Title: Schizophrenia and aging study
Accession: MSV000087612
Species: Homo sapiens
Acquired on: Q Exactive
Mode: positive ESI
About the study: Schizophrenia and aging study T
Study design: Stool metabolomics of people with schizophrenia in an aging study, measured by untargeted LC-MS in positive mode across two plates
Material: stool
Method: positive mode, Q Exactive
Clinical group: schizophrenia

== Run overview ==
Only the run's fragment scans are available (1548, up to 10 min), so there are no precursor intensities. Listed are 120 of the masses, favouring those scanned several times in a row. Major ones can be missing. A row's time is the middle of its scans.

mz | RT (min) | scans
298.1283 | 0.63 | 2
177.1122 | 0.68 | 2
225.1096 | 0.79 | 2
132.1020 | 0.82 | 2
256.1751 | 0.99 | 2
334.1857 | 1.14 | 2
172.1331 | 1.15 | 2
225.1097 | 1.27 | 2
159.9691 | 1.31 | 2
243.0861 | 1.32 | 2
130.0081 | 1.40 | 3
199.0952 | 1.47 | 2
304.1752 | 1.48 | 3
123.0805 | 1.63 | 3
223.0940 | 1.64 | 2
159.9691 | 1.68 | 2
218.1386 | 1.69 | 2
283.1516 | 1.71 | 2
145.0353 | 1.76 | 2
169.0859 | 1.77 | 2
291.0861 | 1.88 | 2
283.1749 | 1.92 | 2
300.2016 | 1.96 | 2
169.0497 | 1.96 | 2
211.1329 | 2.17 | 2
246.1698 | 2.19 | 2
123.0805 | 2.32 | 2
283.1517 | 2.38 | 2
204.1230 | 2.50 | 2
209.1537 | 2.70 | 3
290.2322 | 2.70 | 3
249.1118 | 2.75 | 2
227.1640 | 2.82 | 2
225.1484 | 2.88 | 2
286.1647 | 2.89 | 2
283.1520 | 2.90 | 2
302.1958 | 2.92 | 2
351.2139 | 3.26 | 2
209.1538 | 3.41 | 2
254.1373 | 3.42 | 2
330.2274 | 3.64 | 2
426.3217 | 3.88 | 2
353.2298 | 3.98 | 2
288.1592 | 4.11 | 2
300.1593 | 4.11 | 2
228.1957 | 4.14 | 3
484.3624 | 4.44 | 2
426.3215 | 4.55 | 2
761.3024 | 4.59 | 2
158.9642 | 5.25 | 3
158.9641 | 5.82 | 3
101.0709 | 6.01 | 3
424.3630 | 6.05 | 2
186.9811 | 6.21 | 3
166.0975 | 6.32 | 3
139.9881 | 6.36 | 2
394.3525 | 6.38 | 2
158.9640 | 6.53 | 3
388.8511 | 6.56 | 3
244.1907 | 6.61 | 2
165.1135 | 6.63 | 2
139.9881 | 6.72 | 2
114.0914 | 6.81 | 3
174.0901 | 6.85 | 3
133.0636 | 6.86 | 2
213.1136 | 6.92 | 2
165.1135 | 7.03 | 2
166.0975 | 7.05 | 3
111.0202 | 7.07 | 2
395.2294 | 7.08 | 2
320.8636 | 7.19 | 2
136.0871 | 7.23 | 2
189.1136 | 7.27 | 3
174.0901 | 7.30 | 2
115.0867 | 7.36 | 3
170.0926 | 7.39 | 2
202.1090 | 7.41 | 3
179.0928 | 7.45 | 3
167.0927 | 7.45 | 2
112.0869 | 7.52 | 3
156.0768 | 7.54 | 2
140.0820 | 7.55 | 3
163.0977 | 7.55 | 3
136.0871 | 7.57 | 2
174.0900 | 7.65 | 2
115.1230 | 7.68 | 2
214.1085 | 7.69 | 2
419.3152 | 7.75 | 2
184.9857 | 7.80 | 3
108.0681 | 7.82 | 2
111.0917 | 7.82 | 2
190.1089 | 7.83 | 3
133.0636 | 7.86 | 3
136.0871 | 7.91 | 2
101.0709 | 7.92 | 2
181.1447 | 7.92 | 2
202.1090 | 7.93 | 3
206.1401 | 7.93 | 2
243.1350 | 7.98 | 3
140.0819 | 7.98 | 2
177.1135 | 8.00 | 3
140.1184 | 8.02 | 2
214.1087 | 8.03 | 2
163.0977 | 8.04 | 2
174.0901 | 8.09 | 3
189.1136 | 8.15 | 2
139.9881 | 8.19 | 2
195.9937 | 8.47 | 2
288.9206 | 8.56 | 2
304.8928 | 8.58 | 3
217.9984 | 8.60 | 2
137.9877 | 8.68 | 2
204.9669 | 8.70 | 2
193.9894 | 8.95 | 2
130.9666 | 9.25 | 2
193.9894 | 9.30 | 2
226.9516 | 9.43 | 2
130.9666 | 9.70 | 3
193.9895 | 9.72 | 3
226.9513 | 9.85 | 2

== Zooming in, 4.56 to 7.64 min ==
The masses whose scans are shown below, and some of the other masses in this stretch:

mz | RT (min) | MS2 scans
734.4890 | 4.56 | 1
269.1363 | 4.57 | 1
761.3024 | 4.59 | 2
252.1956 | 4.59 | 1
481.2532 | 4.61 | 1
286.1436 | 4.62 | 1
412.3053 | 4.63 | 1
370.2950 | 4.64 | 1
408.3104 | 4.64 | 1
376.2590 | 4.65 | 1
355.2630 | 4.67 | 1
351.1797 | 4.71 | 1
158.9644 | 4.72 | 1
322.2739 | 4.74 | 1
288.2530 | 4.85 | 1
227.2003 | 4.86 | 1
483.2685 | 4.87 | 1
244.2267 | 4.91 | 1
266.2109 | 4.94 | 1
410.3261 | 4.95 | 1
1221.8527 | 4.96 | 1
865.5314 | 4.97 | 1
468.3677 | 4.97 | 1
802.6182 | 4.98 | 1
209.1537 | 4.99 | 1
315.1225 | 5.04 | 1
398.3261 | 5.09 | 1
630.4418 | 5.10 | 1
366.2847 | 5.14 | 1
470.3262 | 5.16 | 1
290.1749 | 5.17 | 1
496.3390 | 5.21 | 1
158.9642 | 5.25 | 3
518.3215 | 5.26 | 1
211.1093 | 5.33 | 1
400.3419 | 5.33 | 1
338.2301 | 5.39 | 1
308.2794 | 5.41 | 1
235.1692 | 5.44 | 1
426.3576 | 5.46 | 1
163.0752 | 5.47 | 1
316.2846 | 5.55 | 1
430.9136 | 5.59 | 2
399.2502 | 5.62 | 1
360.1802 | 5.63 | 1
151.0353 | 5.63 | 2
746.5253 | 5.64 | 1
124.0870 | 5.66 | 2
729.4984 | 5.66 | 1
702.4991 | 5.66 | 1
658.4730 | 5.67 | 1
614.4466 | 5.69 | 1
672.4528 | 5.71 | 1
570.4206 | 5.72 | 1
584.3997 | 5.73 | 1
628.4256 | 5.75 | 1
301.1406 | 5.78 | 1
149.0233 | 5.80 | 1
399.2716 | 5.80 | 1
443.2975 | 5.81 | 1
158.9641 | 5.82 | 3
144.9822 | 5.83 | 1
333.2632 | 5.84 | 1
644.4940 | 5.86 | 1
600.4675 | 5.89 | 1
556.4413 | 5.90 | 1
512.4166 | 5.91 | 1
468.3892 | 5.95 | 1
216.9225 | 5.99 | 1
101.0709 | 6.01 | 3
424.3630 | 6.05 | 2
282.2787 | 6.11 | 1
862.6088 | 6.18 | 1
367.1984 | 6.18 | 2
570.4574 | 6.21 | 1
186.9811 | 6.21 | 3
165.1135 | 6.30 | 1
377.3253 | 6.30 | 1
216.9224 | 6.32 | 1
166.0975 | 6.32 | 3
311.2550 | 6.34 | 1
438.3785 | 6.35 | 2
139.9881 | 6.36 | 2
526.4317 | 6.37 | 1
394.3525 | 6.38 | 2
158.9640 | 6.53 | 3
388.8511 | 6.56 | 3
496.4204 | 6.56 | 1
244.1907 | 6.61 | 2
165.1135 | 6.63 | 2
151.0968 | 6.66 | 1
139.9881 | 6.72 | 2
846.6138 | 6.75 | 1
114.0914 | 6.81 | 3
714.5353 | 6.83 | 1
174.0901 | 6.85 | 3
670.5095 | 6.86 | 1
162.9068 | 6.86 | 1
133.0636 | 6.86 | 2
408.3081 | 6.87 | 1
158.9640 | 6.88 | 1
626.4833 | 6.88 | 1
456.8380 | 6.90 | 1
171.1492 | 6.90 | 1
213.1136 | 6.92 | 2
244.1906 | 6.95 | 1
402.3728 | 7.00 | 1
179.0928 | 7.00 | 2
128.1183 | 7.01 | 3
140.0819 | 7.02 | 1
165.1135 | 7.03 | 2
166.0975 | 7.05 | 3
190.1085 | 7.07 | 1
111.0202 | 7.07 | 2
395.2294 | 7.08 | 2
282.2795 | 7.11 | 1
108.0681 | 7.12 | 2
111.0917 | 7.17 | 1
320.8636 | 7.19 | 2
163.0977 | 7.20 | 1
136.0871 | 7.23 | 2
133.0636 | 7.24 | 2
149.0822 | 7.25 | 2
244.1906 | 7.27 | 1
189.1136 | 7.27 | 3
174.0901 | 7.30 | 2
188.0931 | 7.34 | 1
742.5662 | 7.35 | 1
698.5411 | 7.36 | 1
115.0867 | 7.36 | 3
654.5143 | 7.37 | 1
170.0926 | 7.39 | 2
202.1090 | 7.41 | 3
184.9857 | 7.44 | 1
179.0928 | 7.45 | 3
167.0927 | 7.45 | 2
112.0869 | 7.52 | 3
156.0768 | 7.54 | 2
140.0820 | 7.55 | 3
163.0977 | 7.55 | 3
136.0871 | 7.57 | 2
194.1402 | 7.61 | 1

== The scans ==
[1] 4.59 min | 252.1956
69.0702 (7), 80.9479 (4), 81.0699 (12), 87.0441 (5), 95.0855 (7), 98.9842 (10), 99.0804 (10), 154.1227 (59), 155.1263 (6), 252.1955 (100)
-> The ion is C15H26NO2+. Estimated probability 1.00.
Peaks:
  69.0702 = C5H9+
  81.0699 = C6H9+
  87.0441 = C4H7O2+
  95.0855 = C7H11+
  99.0804 = C6H11O+
  154.1227 = C9H16NO+ loss of C6H10O
  252.1955 = C15H26NO2+ precursor

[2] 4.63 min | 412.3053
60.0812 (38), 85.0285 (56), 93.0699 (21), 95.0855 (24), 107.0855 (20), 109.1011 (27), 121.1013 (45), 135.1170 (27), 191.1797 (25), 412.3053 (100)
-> Lipid: CAR 16:2;O (C23H41NO5, [M+H]+).
Peaks:
  60.0812 = C3H10N+
  85.0285 = C4H5O2+
  93.0699 = C7H9+
  95.0855 = C7H11+
  107.0855 = C8H11+
  109.1011 = C8H13+
  121.1013 = C9H13+
  135.1170 = C10H15+
  191.1797 = C14H23+
  412.3053 = C23H42NO5+ precursor

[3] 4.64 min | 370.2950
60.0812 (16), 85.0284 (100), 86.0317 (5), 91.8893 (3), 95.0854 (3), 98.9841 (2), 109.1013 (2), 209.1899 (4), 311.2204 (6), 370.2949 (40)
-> Level 3: CAR 14:1 | C21H39NO4 | [M+H]+.
Peaks:
  60.0812 = C3H10N+
  85.0284 = C4H5O2+
  370.2949 = C21H40NO4+ precursor

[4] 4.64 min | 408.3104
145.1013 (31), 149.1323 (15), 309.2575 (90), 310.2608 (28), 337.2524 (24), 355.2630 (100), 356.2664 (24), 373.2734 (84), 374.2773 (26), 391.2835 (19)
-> Tentative: 12-Ketolithocholic acid (C24H38O4, [M+NH4]+), CC(CCC(=O)O)C1CCC2C3CCC4CC(O)CCC4(C)C3CC(=O)C12C, or a close isomer.
Peaks:
  145.1013 = C11H13+
  149.1323 = C11H17+
  309.2575 = C23H33+
  337.2524 = C24H33O+
  355.2630 = C24H35O2+ loss of 2 H2O + NH3
  373.2734 = C24H37O3+ loss of H2O + NH3
  391.2835 = C24H39O4+ loss of NH3

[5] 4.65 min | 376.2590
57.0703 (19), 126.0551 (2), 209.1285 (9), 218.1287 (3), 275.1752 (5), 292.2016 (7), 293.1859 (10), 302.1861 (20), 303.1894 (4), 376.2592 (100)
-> The ion is C21H34N3O3+. Estimated probability 0.97. Likely class: Benzene and substituted derivatives.
Peaks:
  57.0703 = C4H9+
  126.0551 = C6H8NO2+
  209.1285 = C11H17N2O2+
  218.1287 = C12H16N3O+
  275.1752 = C16H23N2O2+
  292.2016 = C16H26N3O2+ loss of C5H8O
  293.1859 = C16H25N2O3+ loss of C5H9N
  302.1861 = C17H24N3O2+ loss of C4H10O
  376.2592 = C21H34N3O3+ precursor

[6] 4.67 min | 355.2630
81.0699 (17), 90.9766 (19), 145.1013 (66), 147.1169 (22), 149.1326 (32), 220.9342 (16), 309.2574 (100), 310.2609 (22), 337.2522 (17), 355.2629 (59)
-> Elutes with scan 4, and together they fit one molecule, C24H38O4, as [M+NH4]+ there and [M+H-2H2O]+ here. So this ion is probably C24H35O2+.
Peaks:
  81.0699 = C6H9+
  145.1013 = C11H13+
  147.1169 = C11H15+
  149.1326 = C11H17+
  309.2574 = C23H33+ loss of CH2O2
  337.2522 = C24H33O+ loss of H2O
  355.2629 = C24H35O2+ precursor

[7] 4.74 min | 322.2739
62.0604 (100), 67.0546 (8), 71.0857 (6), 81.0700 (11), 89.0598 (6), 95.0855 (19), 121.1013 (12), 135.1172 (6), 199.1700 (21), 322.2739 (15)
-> Lipid: NAE 18:3 (C20H35NO2, [M+H]+).
Peaks:
  62.0604 = C2H8NO+
  67.0546 = C5H7+
  71.0857 = C5H11+
  81.0700 = C6H9+
  95.0855 = C7H11+
  121.1013 = C9H13+
  135.1172 = C10H15+
  199.1700 = C12H23O2+
  322.2739 = C20H36NO2+ precursor

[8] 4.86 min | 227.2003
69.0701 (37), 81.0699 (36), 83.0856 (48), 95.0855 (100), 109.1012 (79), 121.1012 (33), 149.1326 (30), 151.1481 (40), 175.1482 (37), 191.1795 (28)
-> The ion is C14H27O2+. Estimated probability 1.00.
Peaks:
  69.0701 = C5H9+
  81.0699 = C6H9+
  83.0856 = C6H11+
  95.0855 = C7H11+
  109.1012 = C8H13+
  121.1012 = C9H13+
  149.1326 = C11H17+
  151.1481 = C11H19+ loss of C3H8O2
  175.1482 = C13H19+
  191.1795 = C14H23+ loss of 2 H2O

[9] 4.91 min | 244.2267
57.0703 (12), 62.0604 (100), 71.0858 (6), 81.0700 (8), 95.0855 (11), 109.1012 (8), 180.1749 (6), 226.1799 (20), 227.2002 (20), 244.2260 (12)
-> Fragments are those of a N-acylethanolamine. Mass fits NAE 12:0, C14H29NO2, as [M+H]+.
Peaks:
  57.0703 = C4H9+
  62.0604 = C2H8NO+
  71.0858 = C5H11+
  81.0700 = C6H9+
  95.0855 = C7H11+
  109.1012 = C8H13+
  180.1749 = C12H22N+
  227.2002 = C14H27O2+ loss of NH3
  244.2260 = C14H30NO2+ precursor

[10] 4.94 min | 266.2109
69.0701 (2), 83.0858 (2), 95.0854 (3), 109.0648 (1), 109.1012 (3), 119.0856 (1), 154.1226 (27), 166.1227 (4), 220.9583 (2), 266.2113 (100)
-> The ion is C16H28NO2+. Estimated probability 0.99.
Peaks:
  69.0701 = C5H9+
  83.0858 = C6H11+
  95.0854 = C7H11+
  109.0648 = C7H9O+
  109.1012 = C8H13+
  119.0856 = C9H11+
  154.1226 = C9H16NO+
  166.1227 = C10H16NO+
  266.2113 = C16H28NO2+ precursor

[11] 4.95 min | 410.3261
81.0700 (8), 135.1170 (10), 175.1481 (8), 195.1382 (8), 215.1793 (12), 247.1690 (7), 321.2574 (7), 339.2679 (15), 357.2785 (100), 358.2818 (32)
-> [M+NH4]+, C24H40O4, CC(CCC(=O)O)C1CCC2C3CCC4CC(O)CCC4(C)C3CC(O)C12C, Deoxycholic acid [level 2] The spectrum does not separate it from ChenoDeoxyCholic acid (CC(CCC(=O)O)C1CCC2C3C(O)CC4CC(O)CCC4(C)C3CCC12C).
Peaks:
  81.0700 = C6H9+
  135.1170 = C10H15+
  175.1481 = C13H19+
  195.1382 = C12H19O2+
  215.1793 = C16H23+
  321.2574 = C24H33+
  339.2679 = C24H35O+
  357.2785 = C24H37O2+ loss of 2 H2O + NH3

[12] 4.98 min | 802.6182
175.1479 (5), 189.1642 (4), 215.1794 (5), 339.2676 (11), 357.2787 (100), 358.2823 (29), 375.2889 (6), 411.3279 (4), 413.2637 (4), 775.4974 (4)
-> Comes out with scan 11, and the two masses fit one molecule, C24H40O4, as [M+NH4]+ there and [2M+NH4]+ here. The ion is then C48H84NO8+.
Peaks:
  175.1479 = C13H19+
  215.1794 = C16H23+
  339.2676 = C24H35O+
  357.2787 = C24H37O2+
  375.2889 = C24H39O3+

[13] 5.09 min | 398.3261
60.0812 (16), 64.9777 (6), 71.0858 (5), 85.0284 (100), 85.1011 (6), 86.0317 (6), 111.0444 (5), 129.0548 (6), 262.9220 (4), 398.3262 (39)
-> The ion is C23H44NO4+. Estimated probability 0.98. Likely class: Fatty Acyls.
Peaks:
  60.0812 = C3H10N+
  71.0858 = C5H11+
  85.0284 = C4H5O2+
  85.1011 = C6H13+
  111.0444 = C6H7O2+
  129.0548 = C6H9O3+
  398.3262 = C23H44NO4+ precursor

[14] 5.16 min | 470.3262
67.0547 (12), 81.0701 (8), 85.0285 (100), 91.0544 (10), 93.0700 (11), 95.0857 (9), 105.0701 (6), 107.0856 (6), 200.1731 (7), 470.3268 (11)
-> The ion is C29H44NO4+. Estimated probability 0.94. Likely class: Fatty Acyls.
Peaks:
  67.0547 = C5H7+
  81.0701 = C6H9+
  85.0285 = C4H5O2+
  91.0544 = C7H7+
  93.0700 = C7H9+
  95.0857 = C7H11+
  105.0701 = C8H9+
  107.0856 = C8H11+
  470.3268 = C29H44NO4+ precursor

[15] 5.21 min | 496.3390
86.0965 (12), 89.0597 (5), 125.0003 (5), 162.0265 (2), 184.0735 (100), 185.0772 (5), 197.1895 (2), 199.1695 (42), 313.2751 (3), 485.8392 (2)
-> The ion is C24H51NO7P+. Estimated probability 0.95. Likely class: Glycerophospholipids.
Peaks:
  86.0965 = C5H12N+
  125.0003 = C2H6O4P+
  184.0735 = C5H15NO4P+
  199.1695 = C12H23O2+

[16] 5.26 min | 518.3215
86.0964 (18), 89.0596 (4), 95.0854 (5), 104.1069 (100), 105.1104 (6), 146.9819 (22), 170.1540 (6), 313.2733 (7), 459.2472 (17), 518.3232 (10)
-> Level 3: C24H50NO7P | [M+Na]+ | LPC 16:0 or isomer. Branching and the place of the chain on the backbone are not determined. Compound class: lysophosphatidylcholine.
Peaks:
  86.0964 = C5H12N+
  95.0854 = C7H11+
  104.1069 = C5H14NO+
  146.9819 = C2H5NaO4P+
  313.2733 = C19H37O3+
  459.2472 = C21H41NaO7P+ loss of C3H9N
  518.3232 = C24H50NNaO7P+ precursor

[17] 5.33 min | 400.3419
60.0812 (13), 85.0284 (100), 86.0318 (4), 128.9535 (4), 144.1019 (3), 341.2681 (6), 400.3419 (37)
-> The ion is C23H46NO4+. Estimated probability 1.00. Likely class: Fatty Acyls.
Peaks:
  60.0812 = C3H10N+
  85.0284 = C4H5O2+
  341.2681 = C20H37O4+ loss of C3H9N
  400.3419 = C23H46NO4+ precursor

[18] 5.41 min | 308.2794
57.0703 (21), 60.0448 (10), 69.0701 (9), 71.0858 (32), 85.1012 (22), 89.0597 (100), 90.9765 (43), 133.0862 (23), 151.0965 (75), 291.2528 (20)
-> C16H38NO4+; most likely C16H34O4 as [M+NH4]+. No structure assigned. Estimated probability 0.96. Likely class: Organooxygen compounds.
Peaks:
  57.0703 = C4H9+
  69.0701 = C5H9+
  71.0858 = C5H11+
  85.1012 = C6H13+
  151.0965 = C6H15O4+
  291.2528 = C16H35O4+ loss of NH3
Chance of each structure for C16H34O4 [M+NH4]+:
  2-[2-(2-decoxyethoxy)ethoxy]ethanol, CCCCCCCCCCOCCOCCOCCO 0.49
  2-[2-[2-(8-methylnonoxy)ethoxy]ethoxy]ethanol, CC(C)CCCCCCCOCCOCCOCCO 0.14
  2-[2-[2-(3-methylnonoxy)ethoxy]ethoxy]ethanol, CCCCCCC(C)CCOCCOCCOCCO 0.06
  2-[2-[2-(7-methylnonoxy)ethoxy]ethoxy]ethanol, CCC(C)CCCCCCOCCOCCOCCO 0.04
  not listed 0.27

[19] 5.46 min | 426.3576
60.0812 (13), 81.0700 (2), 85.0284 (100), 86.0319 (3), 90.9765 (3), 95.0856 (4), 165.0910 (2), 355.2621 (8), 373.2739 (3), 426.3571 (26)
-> The ion is C25H48NO4+. Estimated probability 1.00. Likely class: Fatty Acyls.
Peaks:
  60.0812 = C3H10N+
  85.0284 = C4H5O2+
  95.0856 = C7H11+
  426.3571 = C25H48NO4+ precursor

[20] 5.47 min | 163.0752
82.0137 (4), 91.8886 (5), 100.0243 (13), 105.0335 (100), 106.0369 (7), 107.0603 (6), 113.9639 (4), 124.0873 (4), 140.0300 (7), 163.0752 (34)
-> The ion is C10H11O2+. Estimated probability 0.94.
Peaks:
  105.0335 = C7H5O+ loss of C3H6O
  163.0752 = C10H11O2+ precursor
Chance of each structure:
  3-hydroxypropyl benzoate, O=C(OCCCO)c1ccccc1 as [M+H-H2O]+ 0.05
  Benzoylacetone, CC(=O)CC(=O)c1ccccc1 as [M+H]+ 0.05
  Allyl benzoate, C=CCOC(=O)c1ccccc1 as [M+H]+ 0.04
  not listed 0.86

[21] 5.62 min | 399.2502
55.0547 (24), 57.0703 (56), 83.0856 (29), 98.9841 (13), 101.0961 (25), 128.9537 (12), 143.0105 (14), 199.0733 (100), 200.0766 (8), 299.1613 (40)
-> Best structure, with high confidence: Tri(butoxyethyl)phosphate, CCCCOCCOP(=O)(OCCOCCCC)OCCOCCCC (C18H39O7P, [M+H]+). Estimated probability 0.95. Likely class: Organic phosphoric acids and derivatives.
Peaks:
  55.0547 = C4H7+
  57.0703 = C4H9+
  83.0856 = C6H11+
  98.9841 = H4O4P+
  101.0961 = C6H13O+
  143.0105 = C2H8O5P+
  199.0733 = C6H16O5P+
  299.1613 = C12H28O6P+
Chance of each structure for C18H39O7P [M+H]+:
  Tri(butoxyethyl)phosphate, CCCCOCCOP(=O)(OCCOCCCC)OCCOCCCC 0.95
  not listed 0.05

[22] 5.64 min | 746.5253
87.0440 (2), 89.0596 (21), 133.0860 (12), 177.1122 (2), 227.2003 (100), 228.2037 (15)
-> Likely CCCCCCCCCCCC(=O)OCCOCCOCCOCCOCCOCCOCCOCCOCCOCCOCCOCCO or a close isomer (C36H72O14, [M+NH4]+). Estimated probability 0.71. Likely class: Fatty Acyls.
Peaks:
  89.0596 = C4H9O2+
  133.0860 = C6H13O3+
  227.2003 = C14H27O2+

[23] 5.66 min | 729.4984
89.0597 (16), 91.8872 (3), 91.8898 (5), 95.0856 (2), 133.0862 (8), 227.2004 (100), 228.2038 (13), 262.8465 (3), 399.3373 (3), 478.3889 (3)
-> Appears at about the same time as scan 22, and together they fit one molecule, C36H72O14, as [M+NH4]+ there and [M+H]+ here. Likely CCCCCCCCCCCC(=O)OCCOCCOCCOCCOCCOCCOCCOCCOCCOCCOCCOCCO or a close isomer (C36H72O14, [M+H]+). Estimated probability 0.73. Likely class: Fatty Acyls.
Peaks:
  89.0597 = C4H9O2+
  133.0862 = C6H13O3+
  227.2004 = C14H27O2+

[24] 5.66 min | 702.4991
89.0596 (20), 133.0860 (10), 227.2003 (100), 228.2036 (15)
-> Likely CCCCCCCCCCCC(=O)OCCOCCOCCOCCOCCOCCOCCOCCOCCOCCOCCO or a close isomer (C34H68O13, [M+NH4]+). Estimated probability 0.75.
Peaks:
  89.0596 = C4H9O2+
  133.0860 = C6H13O3+
  227.2003 = C14H27O2+

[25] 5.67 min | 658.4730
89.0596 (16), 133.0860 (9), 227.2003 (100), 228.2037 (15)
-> [M+NH4]+ of C32H64O12; a weak lead is CCCCCCCCCCCC(=O)OCCOCCOCCOCCOCCOCCOCCOCCOCCOCCO or something close to it. Estimated probability 0.69.
Peaks:
  89.0596 = C4H9O2+
  133.0860 = C6H13O3+
  227.2003 = C14H27O2+

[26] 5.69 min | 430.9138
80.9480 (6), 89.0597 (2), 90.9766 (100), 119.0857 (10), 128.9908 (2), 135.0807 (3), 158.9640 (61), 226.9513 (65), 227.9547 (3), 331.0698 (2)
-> Reads as salt cluster ion. Estimated probability 0.84.

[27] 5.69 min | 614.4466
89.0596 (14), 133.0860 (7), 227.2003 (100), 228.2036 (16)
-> [M+NH4]+ of C30H60O11; a weak lead is CCCCCCCCCCCC(=O)OCCOCCOCCOCCOCCOCCOCCOCCOCCO or something close to it. Estimated probability 0.62. Likely class: Fatty Acyls.
Peaks:
  89.0596 = C4H9O2+
  133.0860 = C6H13O3+
  227.2003 = C14H27O2+

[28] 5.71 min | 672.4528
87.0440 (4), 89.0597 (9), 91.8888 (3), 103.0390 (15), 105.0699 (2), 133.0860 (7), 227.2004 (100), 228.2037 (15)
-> Likely CCCCCCCCCCCC(=O)OCCOCCOCCOCCOCCOCCOCCOCCOCCOCC(=O)O or a close isomer (C32H62O13, [M+NH4]+). Estimated probability 0.74. Likely class: Carboxylic acids and derivatives.
Peaks:
  89.0597 = C4H9O2+
  103.0390 = C4H7O3+
  133.0860 = C6H13O3+
  227.2004 = C14H27O2+

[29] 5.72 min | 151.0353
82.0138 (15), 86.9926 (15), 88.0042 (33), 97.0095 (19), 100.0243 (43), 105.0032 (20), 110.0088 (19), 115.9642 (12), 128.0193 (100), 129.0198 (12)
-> Reads as magnesium adduct ion (MgC5H7N2O2+). Estimated probability 0.81.

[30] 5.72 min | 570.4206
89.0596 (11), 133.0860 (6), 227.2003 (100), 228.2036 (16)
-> Likely CCCCCCCCCCCC(=O)OCCOCCOCCOCCOCCOCCOCCOCCO or a close isomer (C28H56O10, [M+NH4]+). Estimated probability 0.76.
Peaks:
  89.0596 = C4H9O2+
  133.0860 = C6H13O3+
  227.2003 = C14H27O2+

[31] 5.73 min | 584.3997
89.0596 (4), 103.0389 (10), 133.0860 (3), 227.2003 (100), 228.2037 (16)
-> [M+NH4]+ of C28H54O11; a weak lead is CCCCCCCCCCCC(=O)OCCOCCOCCOCCOCCOCCOCCOCC(=O)O or something close to it. Estimated probability 0.53. Likely class: Carboxylic acids and derivatives.
Peaks:
  89.0596 = C4H9O2+
  103.0389 = C4H7O3+
  227.2003 = C14H27O2+

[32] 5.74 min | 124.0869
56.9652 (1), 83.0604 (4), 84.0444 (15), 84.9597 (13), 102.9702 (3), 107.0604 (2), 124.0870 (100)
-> Ion formula probably C6H10N3+. This spectrum alone may not be enough to confirm it.

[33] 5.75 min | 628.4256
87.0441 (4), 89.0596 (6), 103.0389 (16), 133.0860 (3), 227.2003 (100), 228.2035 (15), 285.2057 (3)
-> C30H62NO12+; most likely C30H58O12 as [M+NH4]+. No structure assigned. Estimated probability 0.97. Likely class: Carboxylic acids and derivatives.
Peaks:
  87.0441 = C4H7O2+
  89.0596 = C4H9O2+
  103.0389 = C4H7O3+
  227.2003 = C14H27O2+
Chance of each structure for C30H58O12 [M+NH4]+:
  CCCCCCCCCCCC(=O)OCCOCCOCCOCCOCCOCCOCCOCCOCC(=O)O 0.45
  CCCCCCCCCCCC(=O)OCCOC(=O)COCCOCCOCCOCCOCCOCCOCCO (in silico) 0.06
  not listed 0.49

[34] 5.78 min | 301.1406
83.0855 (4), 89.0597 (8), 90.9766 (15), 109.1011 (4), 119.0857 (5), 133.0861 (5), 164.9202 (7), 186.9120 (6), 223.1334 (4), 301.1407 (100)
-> Ion formula probably C16H22NaO4+. This scan alone may not settle the call.

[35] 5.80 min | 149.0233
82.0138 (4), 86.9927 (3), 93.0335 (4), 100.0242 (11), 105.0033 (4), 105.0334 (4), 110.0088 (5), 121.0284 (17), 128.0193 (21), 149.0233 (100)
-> The ion is C8H5O3+. Possibly formed in the source.

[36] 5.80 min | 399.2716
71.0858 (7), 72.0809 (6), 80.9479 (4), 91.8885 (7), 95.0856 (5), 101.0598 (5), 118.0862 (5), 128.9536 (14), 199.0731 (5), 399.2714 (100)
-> Ion formula probably C20H40NaO6+. This ion alone may not settle the call.

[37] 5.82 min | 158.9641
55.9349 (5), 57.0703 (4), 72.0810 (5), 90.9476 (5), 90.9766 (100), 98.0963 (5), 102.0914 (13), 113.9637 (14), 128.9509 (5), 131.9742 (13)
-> Reads as salt cluster ion. This scan alone may not settle the call. Estimated probability 0.78.

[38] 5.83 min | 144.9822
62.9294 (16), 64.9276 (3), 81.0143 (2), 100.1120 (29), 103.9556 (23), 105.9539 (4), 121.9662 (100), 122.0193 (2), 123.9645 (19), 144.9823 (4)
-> Reads as inorganic or metal-containing ion. Estimated probability 0.80.

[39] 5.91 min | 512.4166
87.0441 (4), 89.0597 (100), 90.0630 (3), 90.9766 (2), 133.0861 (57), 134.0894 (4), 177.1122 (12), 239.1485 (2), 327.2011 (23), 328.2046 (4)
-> C26H58NO8+; most likely C26H54O8 as [M+NH4]+. No structure assigned. Estimated probability 0.95. Likely class: Organooxygen compounds.
Peaks:
  89.0597 = C4H9O2+
  133.0861 = C6H13O3+
  177.1122 = C8H17O4+
  327.2011 = C14H31O8+

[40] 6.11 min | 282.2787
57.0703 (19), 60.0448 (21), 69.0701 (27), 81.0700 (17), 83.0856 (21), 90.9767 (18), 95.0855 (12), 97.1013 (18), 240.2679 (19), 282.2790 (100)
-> The ion is C18H36NO+. Estimated probability 1.00.
Peaks:
  57.0703 = C4H9+
  60.0448 = C2H6NO+
  69.0701 = C5H9+
  81.0700 = C6H9+
  83.0856 = C6H11+
  95.0855 = C7H11+
  97.1013 = C7H13+
  240.2679 = C16H34N+ loss of C2H2O
  282.2790 = C18H36NO+ precursor
Chance of each structure:
  N-[(E)-hexadec-2-enyl]acetamide, CCCCCCCCCCCCCC=CCNC(C)=O as [M+H]+ 0.25
  N-[(2S,3R)-3-hydroxyhexadecan-2-yl]acetamide, CCCCCCCCCCCCCC(O)C(C)NC(C)=O as [M+H-H2O]+ 0.08
  not listed 0.67

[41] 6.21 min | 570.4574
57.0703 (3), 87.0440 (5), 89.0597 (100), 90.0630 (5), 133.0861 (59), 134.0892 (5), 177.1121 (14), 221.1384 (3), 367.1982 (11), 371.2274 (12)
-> C29H64NO9+; most likely C29H60O9 as [M+NH4]+. No structure assigned. Estimated probability 0.96.
Peaks:
  87.0440 = C4H7O2+
  89.0597 = C4H9O2+
  133.0861 = C6H13O3+
  177.1121 = C8H17O4+
  371.2274 = C16H35O9+
Chance of each structure for C29H60O9 [M+NH4]+:
  CCCCCCCCCCCC(C)OCCOCCOCCOCCOCCOCCOCCOCCO 0.26
  CCCCCCCCCCCCCOCCOCCOCCOCCOCCOCCOCCOCCO 0.14
  CCCCCCCCCCC(CC)OCCOCCOCCOCCOCCOCCOCCOCCO (in silico) 0.04
  CCCCCCC(CCCCCC)OCCOCCOCCOCCOCCOCCOCCOCCO (in silico) 0.03
  not listed 0.53

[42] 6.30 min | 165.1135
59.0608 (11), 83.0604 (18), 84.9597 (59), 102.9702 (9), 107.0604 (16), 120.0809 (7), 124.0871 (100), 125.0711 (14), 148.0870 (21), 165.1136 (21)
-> The ion is C8H13N4+. Estimated probability 1.00.
Peaks:
  59.0608 = C2H7N2+
  83.0604 = C4H7N2+ loss of C4H6N2
  107.0604 = C6H7N2+ loss of C2H6N2
  124.0871 = C6H10N3+ loss of C2H3N
  148.0870 = C8H10N3+ loss of NH3
  165.1136 = C8H13N4+ precursor

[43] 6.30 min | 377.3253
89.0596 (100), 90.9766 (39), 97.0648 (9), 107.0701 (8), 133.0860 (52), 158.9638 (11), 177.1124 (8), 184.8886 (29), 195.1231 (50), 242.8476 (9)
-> C21H45O5+; most likely C21H44O5 as [M+H]+. No structure assigned. Estimated probability 0.96.
Peaks:
  97.0648 = C6H9O+
  107.0701 = C4H11O3+
  195.1231 = C8H19O5+
Chance of each structure for C21H44O5 [M+H]+:
  2-[2-[2-(2-tridecoxyethoxy)ethoxy]ethoxy]ethanol, CCCCCCCCCCCCCOCCOCCOCCOCCO 0.46
  2-[2-[2-[2-(11-methyldodecoxy)ethoxy]ethoxy]ethoxy]ethanol, CC(C)CCCCCCCCCCOCCOCCOCCOCCO 0.03
  not listed 0.51

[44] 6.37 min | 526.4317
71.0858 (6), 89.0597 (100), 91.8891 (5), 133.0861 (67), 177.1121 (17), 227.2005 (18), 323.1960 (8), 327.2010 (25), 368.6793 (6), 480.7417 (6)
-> C27H60NO8+; most likely C27H56O8 as [M+NH4]+. No structure assigned. Estimated probability 0.94. Likely class: Organooxygen compounds.
Peaks:
  71.0858 = C5H11+
  227.2005 = C14H27O2+
  327.2010 = C14H31O8+
Chance of each structure for C27H56O8 [M+NH4]+:
  CCCCCCCCCCCCCOCCOCCOCCOCCOCCOCCOCCO 0.19
  CCCCCCCCCCCC(C)OCCOCCOCCOCCOCCOCCOCCO (in silico) 0.10
  not listed 0.71

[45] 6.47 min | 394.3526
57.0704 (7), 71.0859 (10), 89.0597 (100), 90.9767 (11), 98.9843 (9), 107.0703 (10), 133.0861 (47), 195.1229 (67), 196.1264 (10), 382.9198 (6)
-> Elutes with scan 43, and the two masses fit one molecule, C21H44O5, as [M+H]+ there and [M+NH4]+ here. So this ion is probably C21H48NO5+.
Peaks:
  57.0704 = C4H9+
  71.0859 = C5H11+
  107.0703 = C4H11O3+
  195.1229 = C8H19O5+
Chance of each structure for C21H44O5 [M+NH4]+:
  2-[2-[2-(2-tridecoxyethoxy)ethoxy]ethoxy]ethanol, CCCCCCCCCCCCCOCCOCCOCCOCCO 0.13
  2-[2-[2-(2-tridecan-7-yloxyethoxy)ethoxy]ethoxy]ethanol, CCCCCCC(CCCCCC)OCCOCCOCCOCCO 0.06
  CCCCCCCCCCCC(C)OCCOCCOCCOCCO (in silico) 0.04
  not listed 0.77

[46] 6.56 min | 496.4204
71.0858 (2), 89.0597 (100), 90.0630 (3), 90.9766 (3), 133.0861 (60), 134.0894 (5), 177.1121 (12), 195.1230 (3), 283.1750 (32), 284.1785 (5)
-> C26H58NO7+; most likely C26H54O7 as [M+NH4]+. No structure assigned. Estimated probability 0.91. Likely class: Organooxygen compounds.
Peaks:
  283.1750 = C12H27O7+

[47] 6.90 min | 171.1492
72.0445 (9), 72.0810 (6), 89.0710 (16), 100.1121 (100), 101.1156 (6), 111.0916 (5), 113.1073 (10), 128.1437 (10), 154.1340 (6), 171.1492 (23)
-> C9H19N2O+; most likely C9H18N2O as [M+H]+. No structure assigned. Estimated probability 0.91.
Peaks:
  72.0445 = C3H6NO+ loss of C6H13N
  72.0810 = C4H10N+ loss of C5H9NO
  89.0710 = C3H9N2O+ loss of C6H10
  100.1121 = C6H14N+ loss of C3H5NO
  111.0916 = C6H11N2+ loss of C3H8O
  113.1073 = C6H13N2+ loss of C3H6O
  128.1437 = C8H18N+ loss of HNCO
  171.1492 = C9H19N2O+ precursor
Chance of each structure for C9H18N2O [M+H]+:
  3-amino-N-cyclohexylpropanamide, NCCC(=O)NC1CCCCC1 0.04
  1-Cyclohexyl-3-ethylurea, CCNC(=O)NC1CCCCC1 0.04
  2-amino-N-cyclohexylpropanamide, CC(N)C(=O)NC1CCCCC1 0.03
  not listed 0.89

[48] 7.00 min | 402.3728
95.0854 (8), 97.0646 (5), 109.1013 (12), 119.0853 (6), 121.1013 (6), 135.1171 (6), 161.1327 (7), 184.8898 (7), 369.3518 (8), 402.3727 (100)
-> The ion is C27H48NO+. Estimated probability 0.99. Likely class: Steroids and steroid derivatives.
Peaks:
  95.0854 = C7H11+
  97.0646 = C6H9O+
  109.1013 = C8H13+
  119.0853 = C9H11+
  121.1013 = C9H13+
  135.1171 = C10H15+
  161.1327 = C12H17+
  402.3727 = C27H48NO+ precursor

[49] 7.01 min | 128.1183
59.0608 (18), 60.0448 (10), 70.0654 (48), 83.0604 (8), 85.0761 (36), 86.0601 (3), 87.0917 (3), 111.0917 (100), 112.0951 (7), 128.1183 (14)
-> The ion is C6H14N3+. Estimated probability 1.00.
Peaks:
  59.0608 = C2H7N2+ loss of C4H7N
  70.0654 = C4H8N+ loss of C2H6N2
  83.0604 = C4H7N2+ loss of C2H7N
  85.0761 = C4H9N2+ loss of C2H5N
  111.0917 = C6H11N2+ loss of NH3
  128.1183 = C6H14N3+ precursor
Chance of each structure for C6H13N3 [M+H]+:
  2-(2-methyl-4,5-dihydroimidazol-1-yl)ethanamine, CC1=NCCN1CCN 0.10
  not listed 0.90

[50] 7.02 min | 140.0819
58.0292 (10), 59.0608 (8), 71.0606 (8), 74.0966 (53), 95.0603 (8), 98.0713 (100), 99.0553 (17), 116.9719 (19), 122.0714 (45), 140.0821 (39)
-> C6H10N3O+; most likely C6H9N3O as [M+H]+. No structure assigned. Estimated probability 0.91.
Peaks:
  58.0292 = C2H4NO+ loss of C4H6N2
  59.0608 = C2H7N2+ loss of C4H3NO
  71.0606 = C3H7N2+ loss of C3H3NO
  95.0603 = C5H7N2+ loss of CH3NO
  98.0713 = C4H8N3+ loss of C2H2O
  99.0553 = C4H7N2O+ loss of C2H3N
  122.0714 = C6H8N3+ loss of H2O
  140.0821 = C6H10N3O+ precursor

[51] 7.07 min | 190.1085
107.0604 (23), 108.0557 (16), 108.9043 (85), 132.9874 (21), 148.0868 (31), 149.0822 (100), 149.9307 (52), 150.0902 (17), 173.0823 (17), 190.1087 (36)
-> The ion is C9H12N5+. Estimated probability 0.96.
Peaks:
  107.0604 = C6H7N2+ loss of C3H5N3
  108.0557 = C5H6N3+ loss of C4H6N2
  148.0868 = C8H10N3+ loss of CH2N2
  149.0822 = C7H9N4+ loss of C2H3N
  150.0902 = C7H10N4+•
  173.0823 = C9H9N4+ loss of NH3
  190.1087 = C9H12N5+ precursor

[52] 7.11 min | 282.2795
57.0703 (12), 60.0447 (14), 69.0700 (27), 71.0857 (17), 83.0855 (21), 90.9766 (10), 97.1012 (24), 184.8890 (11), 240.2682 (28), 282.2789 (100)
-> The ion is C18H36NO+. Estimated probability 1.00.
Peaks:
  57.0703 = C4H9+
  60.0447 = C2H6NO+
  69.0700 = C5H9+
  71.0857 = C5H11+
  83.0855 = C6H11+
  97.1012 = C7H13+
  240.2682 = C16H34N+ loss of C2H2O
  282.2789 = C18H36NO+ precursor
Chance of each structure:
  N-[(E)-hexadec-2-enyl]acetamide, CCCCCCCCCCCCCC=CCNC(C)=O as [M+H]+ 0.25
  N-[(2S,3R)-3-hydroxyhexadecan-2-yl]acetamide, CCCCCCCCCCCCCC(O)C(C)NC(C)=O as [M+H-H2O]+ 0.08
  not listed 0.67

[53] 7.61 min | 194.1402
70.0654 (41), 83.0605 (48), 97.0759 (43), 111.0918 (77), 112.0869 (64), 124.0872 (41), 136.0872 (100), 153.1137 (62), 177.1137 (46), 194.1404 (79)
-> The ion is C9H16N5+. This ion alone may not settle the call. Estimated probability 0.96.
Peaks:
  70.0654 = C4H8N+
  83.0605 = C4H7N2+
  97.0759 = C5H9N2+ loss of C4H7N3
  111.0918 = C6H11N2+ loss of C3H5N3
  112.0869 = C5H10N3+ loss of C4H6N2
  124.0872 = C6H10N3+ loss of C3H6N2
  136.0872 = C7H10N3+ loss of C2H6N2
  153.1137 = C7H13N4+ loss of C2H3N
  194.1404 = C9H16N5+ precursor

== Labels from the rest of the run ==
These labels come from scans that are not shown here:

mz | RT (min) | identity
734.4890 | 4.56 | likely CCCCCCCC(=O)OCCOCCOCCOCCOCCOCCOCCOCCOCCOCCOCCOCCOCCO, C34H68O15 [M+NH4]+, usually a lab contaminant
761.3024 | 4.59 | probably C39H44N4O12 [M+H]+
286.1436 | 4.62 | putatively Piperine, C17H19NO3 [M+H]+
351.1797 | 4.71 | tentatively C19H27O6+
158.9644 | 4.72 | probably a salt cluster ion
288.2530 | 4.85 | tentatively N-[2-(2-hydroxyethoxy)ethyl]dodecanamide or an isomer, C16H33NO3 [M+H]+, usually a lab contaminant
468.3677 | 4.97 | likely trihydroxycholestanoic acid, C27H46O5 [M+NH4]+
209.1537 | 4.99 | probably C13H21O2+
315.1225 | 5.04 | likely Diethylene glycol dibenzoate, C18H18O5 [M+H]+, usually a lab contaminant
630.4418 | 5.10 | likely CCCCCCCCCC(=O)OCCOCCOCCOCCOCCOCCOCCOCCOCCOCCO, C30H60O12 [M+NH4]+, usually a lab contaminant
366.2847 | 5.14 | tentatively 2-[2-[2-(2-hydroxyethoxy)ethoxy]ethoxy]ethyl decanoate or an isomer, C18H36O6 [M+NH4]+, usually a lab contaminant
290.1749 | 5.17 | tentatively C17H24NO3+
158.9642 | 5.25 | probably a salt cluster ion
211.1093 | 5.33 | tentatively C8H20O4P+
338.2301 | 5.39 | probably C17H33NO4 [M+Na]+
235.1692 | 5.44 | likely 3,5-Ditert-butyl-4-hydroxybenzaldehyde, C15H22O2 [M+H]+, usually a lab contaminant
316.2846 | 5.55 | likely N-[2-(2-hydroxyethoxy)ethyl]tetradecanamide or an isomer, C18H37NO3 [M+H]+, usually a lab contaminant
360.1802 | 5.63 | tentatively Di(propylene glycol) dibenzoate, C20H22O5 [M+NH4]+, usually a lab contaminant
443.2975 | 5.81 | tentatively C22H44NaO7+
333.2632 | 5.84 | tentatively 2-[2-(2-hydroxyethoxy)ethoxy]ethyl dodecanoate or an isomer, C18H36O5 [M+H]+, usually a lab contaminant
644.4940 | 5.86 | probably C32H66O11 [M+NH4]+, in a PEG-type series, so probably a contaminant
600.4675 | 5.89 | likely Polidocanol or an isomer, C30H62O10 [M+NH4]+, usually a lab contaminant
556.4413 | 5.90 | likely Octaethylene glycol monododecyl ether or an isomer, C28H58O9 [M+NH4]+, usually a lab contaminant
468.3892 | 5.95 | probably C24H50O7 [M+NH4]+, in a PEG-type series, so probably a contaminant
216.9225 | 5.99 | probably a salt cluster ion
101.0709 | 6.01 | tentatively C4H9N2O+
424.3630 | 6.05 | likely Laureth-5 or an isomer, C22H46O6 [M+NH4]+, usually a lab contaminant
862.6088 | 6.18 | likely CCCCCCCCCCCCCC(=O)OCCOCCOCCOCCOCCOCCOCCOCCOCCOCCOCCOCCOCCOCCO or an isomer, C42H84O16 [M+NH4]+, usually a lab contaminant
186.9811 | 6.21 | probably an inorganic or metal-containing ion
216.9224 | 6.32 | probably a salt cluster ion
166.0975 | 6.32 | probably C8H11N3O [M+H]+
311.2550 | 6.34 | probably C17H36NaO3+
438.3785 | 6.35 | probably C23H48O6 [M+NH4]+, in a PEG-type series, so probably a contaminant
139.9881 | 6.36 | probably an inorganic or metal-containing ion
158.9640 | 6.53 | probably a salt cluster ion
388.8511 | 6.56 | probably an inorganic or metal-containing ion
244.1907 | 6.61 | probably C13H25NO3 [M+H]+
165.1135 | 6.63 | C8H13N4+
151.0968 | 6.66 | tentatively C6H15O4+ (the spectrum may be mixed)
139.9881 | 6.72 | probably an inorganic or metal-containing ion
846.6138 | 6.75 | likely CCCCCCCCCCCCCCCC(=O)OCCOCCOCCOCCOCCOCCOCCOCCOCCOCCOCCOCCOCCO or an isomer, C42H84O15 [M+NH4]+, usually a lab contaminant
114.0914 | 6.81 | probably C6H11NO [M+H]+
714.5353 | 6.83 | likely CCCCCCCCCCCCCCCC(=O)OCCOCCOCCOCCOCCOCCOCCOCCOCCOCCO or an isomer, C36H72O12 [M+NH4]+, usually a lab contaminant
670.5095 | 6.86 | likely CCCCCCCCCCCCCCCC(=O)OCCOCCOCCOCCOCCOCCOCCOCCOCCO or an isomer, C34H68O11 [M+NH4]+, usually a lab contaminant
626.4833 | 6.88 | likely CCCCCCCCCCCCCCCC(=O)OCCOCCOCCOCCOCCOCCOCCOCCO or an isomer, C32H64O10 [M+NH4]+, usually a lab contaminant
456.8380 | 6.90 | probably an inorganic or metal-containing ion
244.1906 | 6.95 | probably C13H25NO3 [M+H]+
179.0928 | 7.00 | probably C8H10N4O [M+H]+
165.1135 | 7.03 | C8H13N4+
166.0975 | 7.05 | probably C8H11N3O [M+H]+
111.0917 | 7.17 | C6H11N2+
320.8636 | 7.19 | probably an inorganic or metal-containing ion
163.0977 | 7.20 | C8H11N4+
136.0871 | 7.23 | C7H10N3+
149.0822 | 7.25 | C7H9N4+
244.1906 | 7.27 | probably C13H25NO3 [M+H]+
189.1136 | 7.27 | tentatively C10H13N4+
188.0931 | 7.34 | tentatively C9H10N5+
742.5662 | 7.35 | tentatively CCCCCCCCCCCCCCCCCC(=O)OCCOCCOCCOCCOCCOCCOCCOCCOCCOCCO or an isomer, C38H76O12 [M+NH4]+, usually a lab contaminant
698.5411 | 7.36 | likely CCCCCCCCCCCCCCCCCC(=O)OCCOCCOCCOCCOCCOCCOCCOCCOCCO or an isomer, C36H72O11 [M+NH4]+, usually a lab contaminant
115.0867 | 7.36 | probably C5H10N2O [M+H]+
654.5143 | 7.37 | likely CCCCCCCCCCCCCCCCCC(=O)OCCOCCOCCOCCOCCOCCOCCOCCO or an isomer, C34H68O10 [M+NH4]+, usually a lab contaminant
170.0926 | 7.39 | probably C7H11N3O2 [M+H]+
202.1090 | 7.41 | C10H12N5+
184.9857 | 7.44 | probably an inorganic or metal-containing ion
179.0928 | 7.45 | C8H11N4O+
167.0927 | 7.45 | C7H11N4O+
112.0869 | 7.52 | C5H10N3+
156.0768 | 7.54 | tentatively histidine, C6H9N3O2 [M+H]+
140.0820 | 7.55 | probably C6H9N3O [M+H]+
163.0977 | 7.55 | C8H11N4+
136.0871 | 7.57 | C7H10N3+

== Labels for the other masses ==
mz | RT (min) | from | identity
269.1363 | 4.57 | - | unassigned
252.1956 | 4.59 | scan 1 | C15H26NO2+
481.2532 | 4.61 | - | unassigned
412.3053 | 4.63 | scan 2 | CAR 16:2;O, C23H41NO5 [M+H]+
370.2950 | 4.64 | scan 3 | CAR 14:1, C21H39NO4 [M+H]+
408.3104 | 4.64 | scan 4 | tentatively 12-Ketolithocholic acid or an isomer, C24H38O4 [M+NH4]+
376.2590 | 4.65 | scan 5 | C21H34N3O3+
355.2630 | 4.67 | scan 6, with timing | probably [M+H-2H2O]+ of the molecule that gives 408.3104 (tentatively 12-Ketolithocholic acid or an isomer)
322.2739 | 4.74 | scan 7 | NAE 18:3, C20H35NO2 [M+H]+
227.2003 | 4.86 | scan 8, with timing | probably [M+H-NH3]+ of the molecule that gives 244.2267 (NAE 12:0)
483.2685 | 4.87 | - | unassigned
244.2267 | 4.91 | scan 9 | NAE 12:0, C14H29NO2 [M+H]+
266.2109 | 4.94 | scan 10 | C16H28NO2+
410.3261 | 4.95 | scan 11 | putatively Deoxycholic acid or an isomer, C24H40O4 [M+NH4]+
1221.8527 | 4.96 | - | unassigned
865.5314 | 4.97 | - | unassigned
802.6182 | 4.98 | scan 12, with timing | probably [2M+NH4]+ of the molecule that gives 410.3261 (putatively Deoxycholic acid or an isomer)
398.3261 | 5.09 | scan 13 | C23H44NO4+
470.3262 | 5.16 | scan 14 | C29H44NO4+
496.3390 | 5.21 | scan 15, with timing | probably [M+H]+ of the molecule that gives 518.3215 (tentatively LPC 16:0 or an isomer)
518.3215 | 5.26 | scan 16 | tentatively LPC 16:0 or an isomer, C24H50NO7P [M+Na]+
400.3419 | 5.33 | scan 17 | C23H46NO4+
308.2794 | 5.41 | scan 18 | probably C16H34O4 [M+NH4]+
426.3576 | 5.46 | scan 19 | C25H48NO4+
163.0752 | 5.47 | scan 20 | C10H11O2+
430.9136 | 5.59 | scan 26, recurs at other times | probably a salt cluster ion (perhaps background, or a peak's tail)
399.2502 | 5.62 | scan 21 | Tri(butoxyethyl)phosphate, C18H39O7P [M+H]+, usually a lab contaminant
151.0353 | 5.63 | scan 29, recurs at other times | probably a magnesium adduct ion (perhaps background, or a peak's tail)
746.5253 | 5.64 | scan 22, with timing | probably [M+NH4]+ of the molecule that gives 729.4984 (C36H72O14), usually a lab contaminant
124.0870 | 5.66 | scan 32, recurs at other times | tentatively C6H10N3+ (perhaps background, or a peak's tail)
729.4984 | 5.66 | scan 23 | likely CCCCCCCCCCCC(=O)OCCOCCOCCOCCOCCOCCOCCOCCOCCOCCOCCOCCO or an isomer, C36H72O14 [M+H]+, usually a lab contaminant
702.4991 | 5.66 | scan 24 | likely CCCCCCCCCCCC(=O)OCCOCCOCCOCCOCCOCCOCCOCCOCCOCCOCCO or an isomer, C34H68O13 [M+NH4]+, usually a lab contaminant
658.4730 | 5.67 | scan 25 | tentatively CCCCCCCCCCCC(=O)OCCOCCOCCOCCOCCOCCOCCOCCOCCOCCO or an isomer, C32H64O12 [M+NH4]+, usually a lab contaminant
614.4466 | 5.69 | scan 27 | tentatively CCCCCCCCCCCC(=O)OCCOCCOCCOCCOCCOCCOCCOCCOCCO or an isomer, C30H60O11 [M+NH4]+, usually a lab contaminant
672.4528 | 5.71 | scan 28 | likely CCCCCCCCCCCC(=O)OCCOCCOCCOCCOCCOCCOCCOCCOCCOCC(=O)O or an isomer, C32H62O13 [M+NH4]+, usually a lab contaminant
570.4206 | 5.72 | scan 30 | likely CCCCCCCCCCCC(=O)OCCOCCOCCOCCOCCOCCOCCOCCO or an isomer, C28H56O10 [M+NH4]+, usually a lab contaminant
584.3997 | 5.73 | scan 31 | tentatively CCCCCCCCCCCC(=O)OCCOCCOCCOCCOCCOCCOCCOCC(=O)O or an isomer, C28H54O11 [M+NH4]+, usually a lab contaminant
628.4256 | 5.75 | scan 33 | probably C30H58O12 [M+NH4]+
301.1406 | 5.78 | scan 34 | tentatively C16H22NaO4+
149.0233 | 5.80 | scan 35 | probably C8H5O3+
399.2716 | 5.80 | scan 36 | tentatively C20H40NaO6+
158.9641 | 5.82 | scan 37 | probably a salt cluster ion
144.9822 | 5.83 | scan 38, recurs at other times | probably an inorganic or metal-containing ion (perhaps background, or a peak's tail)
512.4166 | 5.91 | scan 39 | probably C26H54O8 [M+NH4]+, in a PEG-type series, so probably a contaminant
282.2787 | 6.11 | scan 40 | C18H36NO+
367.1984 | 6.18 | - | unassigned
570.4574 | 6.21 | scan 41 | probably C29H60O9 [M+NH4]+, in a PEG-type series, so probably a contaminant
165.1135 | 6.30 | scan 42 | C8H13N4+
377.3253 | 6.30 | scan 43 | probably C21H44O5 [M+H]+
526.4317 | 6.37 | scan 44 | probably C27H56O8 [M+NH4]+, in a PEG-type series, so probably a contaminant
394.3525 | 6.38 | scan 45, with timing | probably [M+NH4]+ of the molecule that gives 377.3253 (C21H44O5)
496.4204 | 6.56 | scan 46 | probably C26H54O7 [M+NH4]+
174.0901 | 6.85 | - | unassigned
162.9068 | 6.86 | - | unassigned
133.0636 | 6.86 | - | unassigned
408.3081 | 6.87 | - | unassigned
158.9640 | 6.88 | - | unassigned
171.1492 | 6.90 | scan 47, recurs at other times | probably C9H18N2O [M+H]+ (perhaps background, or a peak's tail)
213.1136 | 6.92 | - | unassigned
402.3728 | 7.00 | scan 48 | C27H48NO+
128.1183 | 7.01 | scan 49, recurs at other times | C6H14N3+ (perhaps background, or a peak's tail)
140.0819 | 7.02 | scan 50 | probably C6H9N3O [M+H]+
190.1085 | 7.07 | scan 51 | C9H12N5+
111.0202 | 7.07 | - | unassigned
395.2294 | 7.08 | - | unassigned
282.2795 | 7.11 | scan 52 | C18H36NO+
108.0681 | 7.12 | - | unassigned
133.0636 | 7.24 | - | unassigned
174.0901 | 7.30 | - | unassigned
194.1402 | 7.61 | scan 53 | probably C9H16N5+

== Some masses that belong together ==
- At 4.64 min, 2 masses probably come from one molecule, tentatively 12-Ketolithocholic acid or an isomer (C24H38O4): 408.3104 [M+NH4]+ and 355.2630 [M+H-2H2O]+.
- At 4.91 min, 2 masses probably come from one molecule, NAE 12:0 (C14H29NO2): 244.2267 [M+H]+ and 227.2003 [M+H-NH3]+.
- At 4.95 min, 2 masses probably come from one molecule, putatively Deoxycholic acid or an isomer (C24H40O4): 410.3261 [M+NH4]+ and 802.6182 [2M+NH4]+.
- At 5.26 min, 2 masses probably come from one molecule, tentatively LPC 16:0 or an isomer (C24H50NO7P): 518.3215 [M+Na]+ and 496.3390 [M+H]+.
- At 5.66 min, 2 masses probably come from one molecule, likely CCCCCCCCCCCC(=O)OCCOCCOCCOCCOCCOCCOCCOCCOCCOCCOCCOCCO or an isomer (C36H72O14), usually a lab contaminant: 729.4984 [M+H]+ and 746.5253 [M+NH4]+.
- At 6.30 min, 2 masses probably come from one molecule, C21H44O5: 377.3253 [M+H]+ and 394.3525 [M+NH4]+.